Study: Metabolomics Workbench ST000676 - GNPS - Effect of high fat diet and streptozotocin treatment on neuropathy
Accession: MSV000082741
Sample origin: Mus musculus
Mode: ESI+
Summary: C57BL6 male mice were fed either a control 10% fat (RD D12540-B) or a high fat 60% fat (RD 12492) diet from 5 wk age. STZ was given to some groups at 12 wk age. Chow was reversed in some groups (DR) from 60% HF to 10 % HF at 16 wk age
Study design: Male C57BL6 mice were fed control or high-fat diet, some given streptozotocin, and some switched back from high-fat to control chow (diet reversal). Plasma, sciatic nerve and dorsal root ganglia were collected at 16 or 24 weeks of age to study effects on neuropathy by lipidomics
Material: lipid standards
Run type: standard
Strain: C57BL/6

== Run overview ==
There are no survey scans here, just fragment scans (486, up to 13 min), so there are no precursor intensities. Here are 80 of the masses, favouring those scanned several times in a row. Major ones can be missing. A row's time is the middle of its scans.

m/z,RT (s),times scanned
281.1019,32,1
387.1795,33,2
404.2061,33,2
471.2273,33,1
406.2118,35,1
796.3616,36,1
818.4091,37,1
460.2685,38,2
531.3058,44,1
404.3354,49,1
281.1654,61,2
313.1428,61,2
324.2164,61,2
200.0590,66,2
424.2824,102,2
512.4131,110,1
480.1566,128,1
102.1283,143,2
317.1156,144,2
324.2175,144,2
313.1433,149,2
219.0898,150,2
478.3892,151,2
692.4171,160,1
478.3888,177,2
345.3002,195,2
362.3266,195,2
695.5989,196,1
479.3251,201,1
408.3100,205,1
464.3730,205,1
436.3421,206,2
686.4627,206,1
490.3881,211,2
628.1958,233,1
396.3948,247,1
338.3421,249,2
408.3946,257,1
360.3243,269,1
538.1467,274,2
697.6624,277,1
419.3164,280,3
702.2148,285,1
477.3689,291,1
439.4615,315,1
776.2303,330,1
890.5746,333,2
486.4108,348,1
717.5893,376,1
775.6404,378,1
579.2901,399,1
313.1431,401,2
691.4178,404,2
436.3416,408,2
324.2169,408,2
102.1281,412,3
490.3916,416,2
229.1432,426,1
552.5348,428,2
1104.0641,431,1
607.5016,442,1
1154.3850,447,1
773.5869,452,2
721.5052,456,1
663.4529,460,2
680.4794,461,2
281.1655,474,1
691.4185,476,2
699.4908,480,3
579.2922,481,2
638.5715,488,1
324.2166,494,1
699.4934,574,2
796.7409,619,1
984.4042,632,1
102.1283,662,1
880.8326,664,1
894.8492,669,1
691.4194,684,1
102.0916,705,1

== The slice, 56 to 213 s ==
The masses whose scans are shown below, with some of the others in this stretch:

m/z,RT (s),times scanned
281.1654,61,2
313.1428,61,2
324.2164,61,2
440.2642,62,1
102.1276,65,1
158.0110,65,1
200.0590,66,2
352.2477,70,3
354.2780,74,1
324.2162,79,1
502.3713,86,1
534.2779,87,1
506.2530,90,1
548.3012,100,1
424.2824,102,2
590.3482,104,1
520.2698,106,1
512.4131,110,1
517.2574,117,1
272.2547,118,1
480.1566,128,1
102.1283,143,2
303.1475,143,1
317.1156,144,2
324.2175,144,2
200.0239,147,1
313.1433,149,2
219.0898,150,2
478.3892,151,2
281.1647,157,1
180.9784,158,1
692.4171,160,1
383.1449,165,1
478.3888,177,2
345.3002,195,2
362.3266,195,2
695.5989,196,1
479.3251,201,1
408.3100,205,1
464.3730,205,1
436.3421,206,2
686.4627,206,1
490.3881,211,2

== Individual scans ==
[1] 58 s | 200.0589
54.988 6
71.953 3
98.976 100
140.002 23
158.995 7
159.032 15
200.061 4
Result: Likely calcium adduct ion: CaC7H14NO3+. (p = 0.58)

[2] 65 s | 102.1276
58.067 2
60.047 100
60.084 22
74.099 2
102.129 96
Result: Tentative composition C6H16N+.

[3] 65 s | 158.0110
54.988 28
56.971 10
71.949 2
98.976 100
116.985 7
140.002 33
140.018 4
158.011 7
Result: Reads as inorganic or metal-containing ion. (p = 0.80)

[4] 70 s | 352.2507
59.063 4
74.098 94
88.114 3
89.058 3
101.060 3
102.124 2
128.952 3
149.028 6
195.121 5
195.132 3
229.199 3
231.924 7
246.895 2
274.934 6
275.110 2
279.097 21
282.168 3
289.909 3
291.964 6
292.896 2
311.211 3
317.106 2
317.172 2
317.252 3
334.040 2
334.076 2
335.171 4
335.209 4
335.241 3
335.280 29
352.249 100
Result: Composition C20H34NO4+; not identified further. A better scan would help confirm this. (p = 0.93).
Peak assignments: 74.098 C4H12N+; 352.249 precursor

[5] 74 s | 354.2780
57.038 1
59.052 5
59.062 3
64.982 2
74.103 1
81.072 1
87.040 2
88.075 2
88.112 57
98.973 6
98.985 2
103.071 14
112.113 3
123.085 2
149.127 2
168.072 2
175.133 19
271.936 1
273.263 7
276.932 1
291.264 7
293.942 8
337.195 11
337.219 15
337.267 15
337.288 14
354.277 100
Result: By mass alone: 112.113 C7H14N+, 88.112 C5H14N+.

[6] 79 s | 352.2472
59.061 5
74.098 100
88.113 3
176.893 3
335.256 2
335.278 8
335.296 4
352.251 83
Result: Composition C20H34NO4+; not identified further. A better scan would help confirm this. (p = 0.95).
Peak assignments: 74.098 C4H12N+; 352.251 precursor

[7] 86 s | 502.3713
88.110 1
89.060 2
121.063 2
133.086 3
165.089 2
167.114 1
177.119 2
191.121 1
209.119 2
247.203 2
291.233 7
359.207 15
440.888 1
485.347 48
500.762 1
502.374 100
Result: Ion C27H52NO7+, likely [M+NH4]+ of C27H48O7; structure open. A better scan would help confirm this. (p = 0.82).
Peak assignments: 121.063 C8H9O+; 165.089 C10H13O2+; 359.207 C18H31O7+; 485.347 C27H49O7+ loss of NH3; 502.374 precursor
Ranked candidates for C27H48O7 [M+NH4]+: 8% CCCCCCCCCc1ccc(OCCOCCOCCOCCOCCOCCO)cc1; 7% CCCCCCC(C)(C)c1ccc(OCCOCCOCCOCCOCCOCCO)cc1; 85% none of these

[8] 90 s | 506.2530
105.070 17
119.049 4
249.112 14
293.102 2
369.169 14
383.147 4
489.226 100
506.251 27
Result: Tentative composition C30H36NO6+. (p = 0.57).
Peak assignments: 105.070 C8H9+; 249.112 C14H17O4+; 369.169 C22H25O5+; 383.147 C22H23O6+; 489.226 C30H33O6+ loss of NH3; 506.251 precursor

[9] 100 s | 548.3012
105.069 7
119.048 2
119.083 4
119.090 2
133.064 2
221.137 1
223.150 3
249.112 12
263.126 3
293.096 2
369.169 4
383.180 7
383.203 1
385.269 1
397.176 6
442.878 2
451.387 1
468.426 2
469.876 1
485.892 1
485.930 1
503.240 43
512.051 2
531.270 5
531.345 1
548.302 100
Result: Candidate ion formulas, none certain: C26H47NO9P+ 0.21. Precursor loses NH3 to 531.270, C2H7N to 503.240.

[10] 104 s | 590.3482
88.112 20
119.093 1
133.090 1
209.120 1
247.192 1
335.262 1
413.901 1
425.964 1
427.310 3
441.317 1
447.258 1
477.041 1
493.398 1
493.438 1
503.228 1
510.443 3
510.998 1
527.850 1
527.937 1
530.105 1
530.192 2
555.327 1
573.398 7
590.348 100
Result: Tentative composition C27H54NNaO9P+. This ion alone may not settle the call. (p = 0.53).
Peak assignments: 88.112 C5H14N+; 590.348 precursor

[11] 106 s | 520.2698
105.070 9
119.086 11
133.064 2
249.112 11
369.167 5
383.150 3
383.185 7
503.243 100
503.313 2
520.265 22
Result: Tentative composition C31H38NO6+. (p = 0.58).
Peak assignments: 105.070 C8H9+; 119.086 C9H11+; 249.112 C14H17O4+; 369.167 C22H25O5+; 383.185 C23H27O5+; 503.243 C31H35O6+ loss of NH3; 520.265 precursor

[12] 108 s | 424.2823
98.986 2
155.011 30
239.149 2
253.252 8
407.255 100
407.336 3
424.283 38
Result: Candidate ion formulas, none certain: C20H43NO6P+ 0.64. If C20H43NO6P+: fragment formulas: 407.255 C20H40O6P+, 253.252 C17H33O+, 155.011 C3H8O5P+. Precursor loses NH3 to 407.255.

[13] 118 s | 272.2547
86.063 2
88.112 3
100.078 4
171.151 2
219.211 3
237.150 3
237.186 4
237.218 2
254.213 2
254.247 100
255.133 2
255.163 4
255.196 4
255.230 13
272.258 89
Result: Tentative composition C16H34NO2+. (p = 0.80).
Peak assignments: 254.247 C16H32NO+ loss of H2O; 255.230 C16H31O2+ loss of NH3; 272.258 precursor

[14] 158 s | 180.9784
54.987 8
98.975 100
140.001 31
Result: Reads as inorganic or metal-containing ion. (p = 0.80)

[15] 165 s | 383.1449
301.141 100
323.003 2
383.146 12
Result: Tentative composition C20H24NaO6+. (p = 0.67)

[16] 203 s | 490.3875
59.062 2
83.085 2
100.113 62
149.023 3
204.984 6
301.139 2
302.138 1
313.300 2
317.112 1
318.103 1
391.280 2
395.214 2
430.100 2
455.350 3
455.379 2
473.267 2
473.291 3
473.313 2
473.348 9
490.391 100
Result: Composition C30H52NO4+; not identified further. (p = 0.97). Class: Steroids and steroid derivatives.
Peak assignments: 100.113 C6H14N+; 149.023 C8H5O3+; 455.350 C30H47O3+ loss of H2O + NH3; 490.391 precursor

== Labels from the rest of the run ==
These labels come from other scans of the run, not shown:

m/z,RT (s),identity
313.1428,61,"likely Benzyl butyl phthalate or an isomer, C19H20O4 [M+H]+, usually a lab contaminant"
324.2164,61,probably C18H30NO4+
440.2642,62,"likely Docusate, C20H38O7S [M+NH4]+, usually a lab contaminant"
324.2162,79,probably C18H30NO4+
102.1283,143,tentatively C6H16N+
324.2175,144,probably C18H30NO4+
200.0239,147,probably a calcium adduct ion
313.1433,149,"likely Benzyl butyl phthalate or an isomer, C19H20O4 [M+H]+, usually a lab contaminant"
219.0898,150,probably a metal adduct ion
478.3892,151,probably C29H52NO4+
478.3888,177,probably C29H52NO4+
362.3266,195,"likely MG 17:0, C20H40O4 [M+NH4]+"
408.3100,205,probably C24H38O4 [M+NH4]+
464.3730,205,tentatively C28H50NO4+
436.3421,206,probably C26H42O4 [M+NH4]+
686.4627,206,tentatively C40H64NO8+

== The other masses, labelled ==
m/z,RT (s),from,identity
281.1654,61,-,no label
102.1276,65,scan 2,tentatively C6H16N+
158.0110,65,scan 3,probably an inorganic or metal-containing ion
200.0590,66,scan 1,probably a calcium adduct ion
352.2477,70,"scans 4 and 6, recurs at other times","probably C20H34NO4+ (perhaps background, or a peak's tail)"
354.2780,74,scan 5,no label
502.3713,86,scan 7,probably C27H48O7 [M+NH4]+
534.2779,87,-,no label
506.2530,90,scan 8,tentatively C30H36NO6+
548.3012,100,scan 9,no label
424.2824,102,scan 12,no label
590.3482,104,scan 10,tentatively C27H54NNaO9P+
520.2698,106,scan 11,tentatively C31H38NO6+
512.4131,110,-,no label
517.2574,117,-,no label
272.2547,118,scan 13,tentatively C16H34NO2+
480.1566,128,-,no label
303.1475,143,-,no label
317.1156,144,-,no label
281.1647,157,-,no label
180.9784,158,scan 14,probably an inorganic or metal-containing ion
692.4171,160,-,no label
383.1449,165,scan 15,tentatively C20H24NaO6+
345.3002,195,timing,probably [M+H]+ of the molecule that gives 362.3266 (likely MG 17:0)
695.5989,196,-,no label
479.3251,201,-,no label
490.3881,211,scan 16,C30H52NO4+

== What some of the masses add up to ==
- At 195 s, 2 masses probably come from one molecule, likely MG 17:0 (C20H40O4): 362.3266 [M+NH4]+ and 345.3002 [M+H]+.